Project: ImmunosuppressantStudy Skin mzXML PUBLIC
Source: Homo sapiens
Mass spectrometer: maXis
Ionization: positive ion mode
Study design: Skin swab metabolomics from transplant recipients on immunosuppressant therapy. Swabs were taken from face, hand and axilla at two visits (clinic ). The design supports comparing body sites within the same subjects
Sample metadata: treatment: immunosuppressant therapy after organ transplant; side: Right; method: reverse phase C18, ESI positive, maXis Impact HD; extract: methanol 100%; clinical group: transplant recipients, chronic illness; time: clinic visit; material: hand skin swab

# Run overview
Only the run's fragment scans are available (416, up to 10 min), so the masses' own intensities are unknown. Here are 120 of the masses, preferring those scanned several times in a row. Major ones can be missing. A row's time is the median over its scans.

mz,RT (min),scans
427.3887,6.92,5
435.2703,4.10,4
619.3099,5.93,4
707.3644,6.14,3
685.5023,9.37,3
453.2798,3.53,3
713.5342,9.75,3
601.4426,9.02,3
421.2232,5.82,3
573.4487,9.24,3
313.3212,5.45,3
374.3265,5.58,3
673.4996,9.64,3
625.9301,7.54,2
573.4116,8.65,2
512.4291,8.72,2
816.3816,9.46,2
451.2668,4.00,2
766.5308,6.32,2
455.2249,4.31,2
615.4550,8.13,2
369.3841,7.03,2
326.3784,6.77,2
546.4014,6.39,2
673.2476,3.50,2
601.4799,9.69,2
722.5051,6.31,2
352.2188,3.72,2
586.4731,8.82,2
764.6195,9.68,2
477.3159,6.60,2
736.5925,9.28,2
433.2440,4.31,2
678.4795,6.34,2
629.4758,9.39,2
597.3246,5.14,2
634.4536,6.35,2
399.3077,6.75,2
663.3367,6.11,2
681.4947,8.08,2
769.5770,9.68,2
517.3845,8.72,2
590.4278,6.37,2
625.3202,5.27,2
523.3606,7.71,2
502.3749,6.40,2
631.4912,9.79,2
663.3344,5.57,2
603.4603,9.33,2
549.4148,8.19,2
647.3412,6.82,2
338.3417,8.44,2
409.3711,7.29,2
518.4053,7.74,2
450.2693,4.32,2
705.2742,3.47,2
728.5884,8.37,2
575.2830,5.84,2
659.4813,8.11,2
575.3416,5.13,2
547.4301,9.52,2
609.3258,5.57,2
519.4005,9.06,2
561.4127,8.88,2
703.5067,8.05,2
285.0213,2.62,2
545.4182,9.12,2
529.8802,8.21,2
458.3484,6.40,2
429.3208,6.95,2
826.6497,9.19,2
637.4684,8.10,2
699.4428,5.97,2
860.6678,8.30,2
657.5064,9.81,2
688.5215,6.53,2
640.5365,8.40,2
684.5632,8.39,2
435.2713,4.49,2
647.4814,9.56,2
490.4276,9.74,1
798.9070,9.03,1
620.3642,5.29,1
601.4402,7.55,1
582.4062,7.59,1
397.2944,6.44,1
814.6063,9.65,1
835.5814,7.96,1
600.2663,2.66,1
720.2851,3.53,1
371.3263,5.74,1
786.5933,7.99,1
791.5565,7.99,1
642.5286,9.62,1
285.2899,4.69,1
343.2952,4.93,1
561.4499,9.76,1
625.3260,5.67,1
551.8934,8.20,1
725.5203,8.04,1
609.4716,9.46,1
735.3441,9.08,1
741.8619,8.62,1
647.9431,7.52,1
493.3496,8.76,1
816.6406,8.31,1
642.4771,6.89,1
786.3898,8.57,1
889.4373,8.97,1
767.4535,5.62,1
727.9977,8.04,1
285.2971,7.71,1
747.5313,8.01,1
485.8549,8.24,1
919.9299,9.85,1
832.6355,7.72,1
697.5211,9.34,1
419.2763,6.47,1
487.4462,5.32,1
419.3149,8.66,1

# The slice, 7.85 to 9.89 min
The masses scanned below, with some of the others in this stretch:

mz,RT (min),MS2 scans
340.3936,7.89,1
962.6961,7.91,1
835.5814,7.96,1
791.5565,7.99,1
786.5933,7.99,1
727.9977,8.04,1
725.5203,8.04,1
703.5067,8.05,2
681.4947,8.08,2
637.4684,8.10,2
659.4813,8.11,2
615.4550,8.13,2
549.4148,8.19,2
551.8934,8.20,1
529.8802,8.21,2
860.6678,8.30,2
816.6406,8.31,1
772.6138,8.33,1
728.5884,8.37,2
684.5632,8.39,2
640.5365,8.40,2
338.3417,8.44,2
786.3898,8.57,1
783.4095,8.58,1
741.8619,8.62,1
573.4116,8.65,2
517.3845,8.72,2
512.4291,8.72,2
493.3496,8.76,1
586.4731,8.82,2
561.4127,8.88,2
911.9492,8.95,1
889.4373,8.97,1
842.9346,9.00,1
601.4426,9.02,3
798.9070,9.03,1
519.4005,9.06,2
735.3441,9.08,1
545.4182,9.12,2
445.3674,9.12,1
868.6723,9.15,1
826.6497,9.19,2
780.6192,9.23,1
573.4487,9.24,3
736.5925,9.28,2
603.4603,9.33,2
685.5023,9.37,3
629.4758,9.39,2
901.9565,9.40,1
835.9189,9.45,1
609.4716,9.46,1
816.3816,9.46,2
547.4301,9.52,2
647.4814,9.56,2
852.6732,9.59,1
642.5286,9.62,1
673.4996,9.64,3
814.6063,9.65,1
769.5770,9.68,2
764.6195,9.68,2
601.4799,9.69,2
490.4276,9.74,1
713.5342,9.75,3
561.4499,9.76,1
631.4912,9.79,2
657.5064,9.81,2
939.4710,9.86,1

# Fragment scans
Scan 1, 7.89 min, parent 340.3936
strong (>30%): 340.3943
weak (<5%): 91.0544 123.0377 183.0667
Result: Ion formula probably C23H50N+.

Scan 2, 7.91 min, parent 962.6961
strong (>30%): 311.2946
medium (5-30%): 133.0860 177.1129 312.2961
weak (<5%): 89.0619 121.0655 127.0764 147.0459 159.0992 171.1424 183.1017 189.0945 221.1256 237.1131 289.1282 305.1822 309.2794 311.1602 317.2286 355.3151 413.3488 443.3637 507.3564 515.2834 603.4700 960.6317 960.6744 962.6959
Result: C48H100NO17+; most likely C48H96O17 as [M+NH4]+. No structure assigned.
Annotated peaks: 133.0860: C6H13O3+; 177.1129: C8H17O4+; 311.2946: C20H39O2+; 962.6959: C48H100NO17+ (precursor)
Ranked candidates for C48H96O17 [M+NH4]+: CCCCCCCCCCCCCCCCCC(=O)OCCOCCOCCOCCOCCOCCOCCOCCOCCOCCOCCOCCOCCOCCOCCO (in silico) (16%); other (84%)

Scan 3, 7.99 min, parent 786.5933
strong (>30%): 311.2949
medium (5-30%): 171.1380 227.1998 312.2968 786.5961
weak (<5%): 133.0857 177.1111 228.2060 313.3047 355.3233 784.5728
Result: C40H84NO13+; most likely C40H80O13 as [M+NH4]+. No structure assigned.
Annotated peaks: 171.1380: C10H19O2+; 177.1111: C8H17O4+; 227.1998: C14H27O2+; 311.2949: C20H39O2+; 786.5961: C40H84NO13+ (precursor)
Ranked candidates for C40H80O13 [M+NH4]+: CCCCCCCCCCCCCCCCCC(=O)OCCOCCOCCOCCOCCOCCOCCOCCOCCOCCOCCO (50%); CC(C)CCCCCCCCCCCCCCC(=O)OCCOCCOCCOCCOCCOCCOCCOCCOCCOCCOCCO (in silico) (3%); other (47%)

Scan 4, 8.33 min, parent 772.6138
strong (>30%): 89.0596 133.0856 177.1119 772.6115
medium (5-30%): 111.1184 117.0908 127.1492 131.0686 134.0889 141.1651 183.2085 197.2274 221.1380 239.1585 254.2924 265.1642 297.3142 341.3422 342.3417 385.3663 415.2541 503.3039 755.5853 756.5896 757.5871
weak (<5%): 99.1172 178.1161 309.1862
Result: C40H86NO12+; most likely C40H82O12 as [M+NH4]+. No structure assigned.
Annotated peaks: 89.0596: C4H9O2+; 99.1172: C7H15+; 117.0908: C6H13O2+; 127.1492: C9H19+; 133.0856: C6H13O3+; 177.1119: C8H17O4+; 197.2274: C14H29+; 221.1380: C10H21O5+; 265.1642: C12H25O6+; 297.3142: C20H41O+; 309.1862: C21H25O2+; 341.3422: C22H45O2+; 385.3663: C24H49O3+; 415.2541: C18H39O10+; 503.3039: C22H47O12+; 755.5853: C40H83O12+ (loss of NH3); 772.6115: C40H86NO12+ (precursor)
Ranked candidates for C40H82O12 [M+NH4]+: CCCCCCCCCCCCCCCCCCOCCOCCOCCOCCOCCOCCOCCOCCOCCOCCOCCO (45%); other (55%)

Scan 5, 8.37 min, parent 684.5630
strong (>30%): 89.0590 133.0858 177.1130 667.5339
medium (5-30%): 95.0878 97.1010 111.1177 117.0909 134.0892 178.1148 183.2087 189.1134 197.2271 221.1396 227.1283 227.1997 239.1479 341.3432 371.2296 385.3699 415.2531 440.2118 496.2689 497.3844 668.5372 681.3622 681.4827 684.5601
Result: C36H78NO10+; most likely C36H74O10 as [M+NH4]+. No structure assigned.
Annotated peaks: 97.1010: C7H13+; 111.1177: C8H15+; 117.0909: C6H13O2+; 189.1134: C9H17O4+; 197.2271: C14H29+; 227.1283: C12H19O4+; 227.1997: C14H27O2+; 239.1479: C10H23O6+; 341.3432: C22H45O2+; 371.2296: C16H35O9+; 415.2531: C18H39O10+; 667.5339: C36H75O10+ (loss of NH3); 684.5601: C36H78NO10+ (precursor)
Ranked candidates for C36H74O10 [M+NH4]+: CCCCCCCCCCCCCCCCCCOCCOCCOCCOCCOCCOCCOCCOCCOCCO (50%); other (50%)

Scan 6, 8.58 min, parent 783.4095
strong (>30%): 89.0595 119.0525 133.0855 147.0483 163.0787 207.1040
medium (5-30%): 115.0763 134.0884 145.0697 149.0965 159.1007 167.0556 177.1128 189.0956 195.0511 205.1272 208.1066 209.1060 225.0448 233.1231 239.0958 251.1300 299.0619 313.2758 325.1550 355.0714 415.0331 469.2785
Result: Small ions: 149.0965 C10H13O+, 115.0763 C6H11O2+, 89.0595 C4H9O2+.

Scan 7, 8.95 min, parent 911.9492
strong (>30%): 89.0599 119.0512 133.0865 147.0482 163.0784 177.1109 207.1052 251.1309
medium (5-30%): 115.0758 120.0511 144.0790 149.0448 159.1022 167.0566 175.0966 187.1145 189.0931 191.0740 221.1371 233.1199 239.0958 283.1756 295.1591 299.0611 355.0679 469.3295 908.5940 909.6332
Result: Small ions: 159.1022 C8H15O3+, 133.0865 C6H13O3+, 115.0758 C6H11O2+, 89.0599 C4H9O2+.

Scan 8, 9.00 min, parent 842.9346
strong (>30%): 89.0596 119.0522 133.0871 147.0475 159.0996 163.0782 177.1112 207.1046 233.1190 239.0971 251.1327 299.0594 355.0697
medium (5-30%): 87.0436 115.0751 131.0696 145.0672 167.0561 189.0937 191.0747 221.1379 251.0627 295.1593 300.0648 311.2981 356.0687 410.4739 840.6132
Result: Small ions: 89.0596 C4H9O2+, 87.0436 C4H7O2+.

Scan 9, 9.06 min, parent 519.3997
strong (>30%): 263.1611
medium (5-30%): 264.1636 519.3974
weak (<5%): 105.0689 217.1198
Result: C30H56NaO5+; most likely C30H56O5 as [M+Na]+. No structure assigned.
Annotated peaks: 263.1611: C14H24NaO3+; 519.3974: C30H56NaO5+ (precursor)

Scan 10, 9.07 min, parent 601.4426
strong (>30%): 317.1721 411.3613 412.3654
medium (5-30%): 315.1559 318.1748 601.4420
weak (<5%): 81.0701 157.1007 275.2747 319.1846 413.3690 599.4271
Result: Ion formula probably C37H61O6+. A better scan would help confirm this.

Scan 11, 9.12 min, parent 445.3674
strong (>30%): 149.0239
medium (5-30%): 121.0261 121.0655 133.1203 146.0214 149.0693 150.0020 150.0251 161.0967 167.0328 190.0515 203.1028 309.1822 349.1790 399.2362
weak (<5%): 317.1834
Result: Ion formula probably C29H49O3+.
Annotated peaks: 121.0655: C8H9O+; 149.0239: C8H5O3+; 161.0967: C11H13O+

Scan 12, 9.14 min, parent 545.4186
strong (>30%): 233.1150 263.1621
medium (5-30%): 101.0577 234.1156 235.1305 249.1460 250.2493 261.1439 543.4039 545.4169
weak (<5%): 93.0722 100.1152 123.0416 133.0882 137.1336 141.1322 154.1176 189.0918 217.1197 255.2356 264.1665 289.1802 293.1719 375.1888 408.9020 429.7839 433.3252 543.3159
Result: Ion formula probably C34H57O5+. A better scan would help confirm this.

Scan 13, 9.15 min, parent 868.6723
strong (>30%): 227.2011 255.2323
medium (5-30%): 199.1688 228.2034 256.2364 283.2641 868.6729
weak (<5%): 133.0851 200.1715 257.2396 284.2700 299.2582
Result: C46H94NO13+; most likely C46H90O13 as [M+NH4]+. No structure assigned. Likely class: Glycerolipids.
Annotated peaks: 199.1688: C12H23O2+; 227.2011: C14H27O2+; 255.2323: C16H31O2+; 283.2641: C18H35O2+; 868.6729: C46H94NO13+ (precursor)
Ranked candidates for C46H90O13 [M+NH4]+: CCCCCCCCCCCCCC(=O)OCCOCCOCCOCCOCCOCCOCCOCCOCCOCCOC(=O)CCCCCCCCCCC (in silico) (22%); other (78%)

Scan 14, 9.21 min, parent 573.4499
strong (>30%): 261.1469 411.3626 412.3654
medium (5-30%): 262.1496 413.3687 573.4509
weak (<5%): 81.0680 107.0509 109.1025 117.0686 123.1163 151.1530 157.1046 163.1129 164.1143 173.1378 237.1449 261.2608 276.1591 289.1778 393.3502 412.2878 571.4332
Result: Ion formula probably C36H61O5+. A better scan would help confirm this.

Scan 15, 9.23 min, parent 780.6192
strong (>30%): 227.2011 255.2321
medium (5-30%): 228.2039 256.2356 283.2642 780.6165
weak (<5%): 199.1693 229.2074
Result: C42H86NO11+; most likely C42H82O11 as [M+NH4]+. No structure assigned.
Annotated peaks: 199.1693: C12H23O2+; 227.2011: C14H27O2+; 255.2321: C16H31O2+; 283.2642: C18H35O2+; 780.6165: C42H86NO11+ (precursor)
Ranked candidates for C42H82O11 [M+NH4]+: CCCCCCCCCCCCCC(=O)OCCOCCOCCOCCOCCOCCOCCOCCOC(=O)CCCCCCCCCCC (in silico) (21%); other (79%)

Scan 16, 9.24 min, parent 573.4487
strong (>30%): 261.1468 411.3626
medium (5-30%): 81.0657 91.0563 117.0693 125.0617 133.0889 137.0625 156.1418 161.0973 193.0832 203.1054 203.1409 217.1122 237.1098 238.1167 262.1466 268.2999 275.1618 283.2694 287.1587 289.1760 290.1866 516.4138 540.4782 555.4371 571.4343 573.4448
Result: Ion formula probably C36H61O5+. A better scan would help confirm this.

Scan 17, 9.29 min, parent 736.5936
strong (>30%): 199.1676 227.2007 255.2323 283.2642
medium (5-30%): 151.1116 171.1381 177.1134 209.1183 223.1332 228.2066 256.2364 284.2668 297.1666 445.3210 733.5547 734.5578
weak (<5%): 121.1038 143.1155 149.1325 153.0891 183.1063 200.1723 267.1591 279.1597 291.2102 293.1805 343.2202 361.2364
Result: C40H82NO10+; most likely C40H78O10 as [M+NH4]+. No structure assigned. Likely class: Glycerolipids. A better scan would help confirm this.
Annotated peaks: 149.1325: C11H17+; 151.1116: C10H15O+; 171.1381: C10H19O2+; 209.1183: C12H17O3+; 223.1332: C13H19O3+; 227.2007: C14H27O2+; 255.2323: C16H31O2+; 267.1591: C15H23O4+; 279.1597: C16H23O4+; 283.2642: C18H35O2+; 291.2102: C22H27+; 361.2364: C22H33O4+
Ranked candidates for C40H78O10 [M+NH4]+: CCCCCCCCCCCCCC(=O)OCCOCCOCCOCCOCCOCCOCCOC(=O)CCCCCCCCCCC (in silico) (15%); other (85%)

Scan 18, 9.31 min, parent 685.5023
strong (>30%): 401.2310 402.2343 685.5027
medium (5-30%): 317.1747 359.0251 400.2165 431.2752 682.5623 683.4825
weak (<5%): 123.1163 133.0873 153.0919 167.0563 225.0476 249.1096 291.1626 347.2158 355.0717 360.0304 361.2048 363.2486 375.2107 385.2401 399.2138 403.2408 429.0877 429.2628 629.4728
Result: Ion formula probably C40H70NaO7+.
Annotated peaks: 249.1096: C12H18NaO4+; 317.1747: C19H25O4+; 399.2138: C22H32NaO5+; 401.2310: C22H34NaO5+; 429.2628: C24H38NaO5+; 431.2752: C24H40NaO5+; 685.5027: C40H70NaO7+ (precursor)

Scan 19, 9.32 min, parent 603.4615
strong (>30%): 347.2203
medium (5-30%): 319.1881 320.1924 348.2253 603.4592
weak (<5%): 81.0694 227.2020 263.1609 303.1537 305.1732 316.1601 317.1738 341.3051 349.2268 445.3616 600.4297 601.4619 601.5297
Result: Ion formula probably C37H63O6+. A better scan would help confirm this.
Annotated peaks: 317.1738: C19H25O4+; 347.2203: C21H31O4+; 603.4592: C37H63O6+ (precursor)

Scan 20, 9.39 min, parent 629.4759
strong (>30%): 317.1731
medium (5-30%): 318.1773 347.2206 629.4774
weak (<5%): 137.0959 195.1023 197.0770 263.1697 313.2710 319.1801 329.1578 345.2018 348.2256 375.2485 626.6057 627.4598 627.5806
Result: C37H66NaO6+; most likely C37H66O6 as [M+Na]+. No structure assigned. This ion alone may not settle the call.

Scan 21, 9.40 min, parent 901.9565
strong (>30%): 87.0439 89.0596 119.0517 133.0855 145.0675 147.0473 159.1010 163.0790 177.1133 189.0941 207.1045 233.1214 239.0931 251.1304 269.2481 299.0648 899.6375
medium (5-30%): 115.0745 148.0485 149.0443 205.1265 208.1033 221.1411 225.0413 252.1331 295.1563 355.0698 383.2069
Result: Small ions: 89.0596 C4H9O2+, 87.0439 C4H7O2+.

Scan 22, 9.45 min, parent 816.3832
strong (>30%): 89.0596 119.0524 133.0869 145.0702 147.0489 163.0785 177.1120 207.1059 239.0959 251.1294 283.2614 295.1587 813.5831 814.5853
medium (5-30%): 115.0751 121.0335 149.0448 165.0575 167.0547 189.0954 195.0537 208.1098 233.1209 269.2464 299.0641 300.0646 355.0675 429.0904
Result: Small ions: 133.0869 C6H13O3+, 89.0596 C4H9O2+.

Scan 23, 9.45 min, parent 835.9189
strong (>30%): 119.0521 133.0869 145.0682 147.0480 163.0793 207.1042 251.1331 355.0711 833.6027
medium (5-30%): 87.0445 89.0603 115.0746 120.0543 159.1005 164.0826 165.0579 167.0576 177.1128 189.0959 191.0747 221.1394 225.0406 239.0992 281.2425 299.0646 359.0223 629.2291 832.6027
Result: Small ions: 133.0869 C6H13O3+, 89.0603 C4H9O2+, 87.0445 C4H7O2+.

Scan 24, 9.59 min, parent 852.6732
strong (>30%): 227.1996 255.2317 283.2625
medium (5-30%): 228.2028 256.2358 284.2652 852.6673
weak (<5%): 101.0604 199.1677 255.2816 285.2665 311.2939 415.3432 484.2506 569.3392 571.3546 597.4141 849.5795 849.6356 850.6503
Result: C46H94NO12+; most likely C46H90O12 as [M+NH4]+. No structure assigned.
Annotated peaks: 227.1996: C14H27O2+; 255.2317: C16H31O2+; 283.2625: C18H35O2+; 311.2939: C20H39O2+; 852.6673: C46H94NO12+ (precursor)
Ranked candidates for C46H90O12 [M+NH4]+: CCCCCCCCCCCCCCCC(=O)OCCOCCOCCOCCOCCOCCOCCOCCOCCOC(=O)CCCCCCCCCCC (48%); CCCCCCCCCCCCCC(=O)OCCOCCOCCOCCOCCOCCOCCOCCOCCOC(=O)CCCCCCCCCCCCC (in silico) (6%); other (46%)

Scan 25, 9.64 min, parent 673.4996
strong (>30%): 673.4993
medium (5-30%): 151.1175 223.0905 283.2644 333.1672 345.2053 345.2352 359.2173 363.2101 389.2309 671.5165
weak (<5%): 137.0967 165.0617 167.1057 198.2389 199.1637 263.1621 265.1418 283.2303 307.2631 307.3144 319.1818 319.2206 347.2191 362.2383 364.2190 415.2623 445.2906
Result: Small ions: 137.0967 C9H13O+.

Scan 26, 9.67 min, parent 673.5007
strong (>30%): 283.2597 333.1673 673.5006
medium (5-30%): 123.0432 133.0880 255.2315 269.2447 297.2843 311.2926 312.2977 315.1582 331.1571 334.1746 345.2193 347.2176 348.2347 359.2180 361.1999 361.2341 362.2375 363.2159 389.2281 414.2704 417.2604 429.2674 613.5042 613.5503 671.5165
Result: Unknown.

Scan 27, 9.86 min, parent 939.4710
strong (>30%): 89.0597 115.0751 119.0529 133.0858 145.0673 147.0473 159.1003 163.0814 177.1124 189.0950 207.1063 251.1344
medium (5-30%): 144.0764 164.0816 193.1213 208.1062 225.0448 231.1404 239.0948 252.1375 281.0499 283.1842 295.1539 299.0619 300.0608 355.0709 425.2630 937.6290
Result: Small ions: 144.0764 C5H10N3O2+, 89.0597 C4H9O2+.

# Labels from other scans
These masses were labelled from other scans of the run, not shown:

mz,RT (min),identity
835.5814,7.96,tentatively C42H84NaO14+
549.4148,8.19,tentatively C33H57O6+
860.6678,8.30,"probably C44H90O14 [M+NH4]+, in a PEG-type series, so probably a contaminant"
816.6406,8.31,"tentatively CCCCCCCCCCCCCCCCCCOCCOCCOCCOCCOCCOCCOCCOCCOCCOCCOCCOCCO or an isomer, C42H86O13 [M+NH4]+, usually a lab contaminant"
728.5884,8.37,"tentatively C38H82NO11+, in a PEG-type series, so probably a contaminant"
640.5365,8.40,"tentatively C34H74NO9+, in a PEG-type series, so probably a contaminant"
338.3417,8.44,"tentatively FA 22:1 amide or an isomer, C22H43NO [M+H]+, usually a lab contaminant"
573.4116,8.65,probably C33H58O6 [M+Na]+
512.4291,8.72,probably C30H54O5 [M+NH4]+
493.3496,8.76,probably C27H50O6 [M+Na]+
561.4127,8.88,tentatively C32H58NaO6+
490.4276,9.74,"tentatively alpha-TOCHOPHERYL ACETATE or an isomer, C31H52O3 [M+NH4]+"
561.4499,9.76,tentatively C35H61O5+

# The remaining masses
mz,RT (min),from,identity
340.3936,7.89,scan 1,tentatively C23H50N+
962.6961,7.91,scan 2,probably C48H96O17 [M+NH4]+
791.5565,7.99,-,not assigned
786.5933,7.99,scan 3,probably C40H80O13 [M+NH4]+
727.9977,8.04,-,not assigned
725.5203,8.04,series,"probably an ethoxylated polymer, one of a series with steps of C2H4O"
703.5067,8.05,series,"probably an ethoxylated polymer, one of a series with steps of C2H4O"
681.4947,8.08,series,"probably an ethoxylated polymer, one of a series with steps of C2H4O"
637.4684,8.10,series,"probably an ethoxylated polymer, one of a series with steps of C2H4O"
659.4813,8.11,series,"probably an ethoxylated polymer, one of a series with steps of C2H4O"
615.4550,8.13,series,"probably an ethoxylated polymer, one of a series with steps of C2H4O"
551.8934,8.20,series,"probably an ethoxylated polymer, one of a series with steps of C2H4O"
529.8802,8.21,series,"probably an ethoxylated polymer, one of a series with steps of C2H4O"
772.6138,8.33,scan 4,"probably C40H82O12 [M+NH4]+, in a PEG-type series, so probably a contaminant"
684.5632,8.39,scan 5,"probably C36H74O10 [M+NH4]+, in a PEG-type series, so probably a contaminant"
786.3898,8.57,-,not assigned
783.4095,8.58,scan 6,not assigned
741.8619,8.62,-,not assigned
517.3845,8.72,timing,probably [M+Na]+ of the molecule that gives 512.4291 (C30H54O5)
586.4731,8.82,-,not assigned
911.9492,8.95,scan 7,not assigned
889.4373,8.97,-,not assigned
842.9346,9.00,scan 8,not assigned
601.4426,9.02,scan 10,tentatively C37H61O6+
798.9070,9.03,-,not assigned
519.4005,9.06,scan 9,probably C30H56O5 [M+Na]+
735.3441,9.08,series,"probably an ethoxylated polymer, one of a series with steps of C2H4O"
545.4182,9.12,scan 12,tentatively C34H57O5+
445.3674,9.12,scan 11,tentatively C29H49O3+
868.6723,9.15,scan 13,probably C46H90O13 [M+NH4]+
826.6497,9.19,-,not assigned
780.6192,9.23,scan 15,probably C42H82O11 [M+NH4]+
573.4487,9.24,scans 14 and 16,tentatively C36H61O5+
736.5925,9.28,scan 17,probably C40H78O10 [M+NH4]+
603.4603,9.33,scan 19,tentatively C37H63O6+
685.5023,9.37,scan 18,tentatively C40H70NaO7+
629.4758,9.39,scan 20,probably C37H66O6 [M+Na]+
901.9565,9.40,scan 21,not assigned
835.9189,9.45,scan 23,not assigned
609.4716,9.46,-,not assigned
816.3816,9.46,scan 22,not assigned
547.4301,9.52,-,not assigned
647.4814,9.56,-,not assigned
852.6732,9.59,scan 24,probably C46H90O12 [M+NH4]+
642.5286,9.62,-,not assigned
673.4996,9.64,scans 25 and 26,not assigned
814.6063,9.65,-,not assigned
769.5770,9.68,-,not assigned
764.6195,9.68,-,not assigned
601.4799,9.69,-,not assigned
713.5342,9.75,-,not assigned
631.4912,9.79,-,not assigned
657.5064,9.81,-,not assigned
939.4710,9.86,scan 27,not assigned

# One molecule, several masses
- At 8.72 min, 2 masses probably come from one molecule, C30H54O5: 512.4291 [M+NH4]+ and 517.3845 [M+Na]+.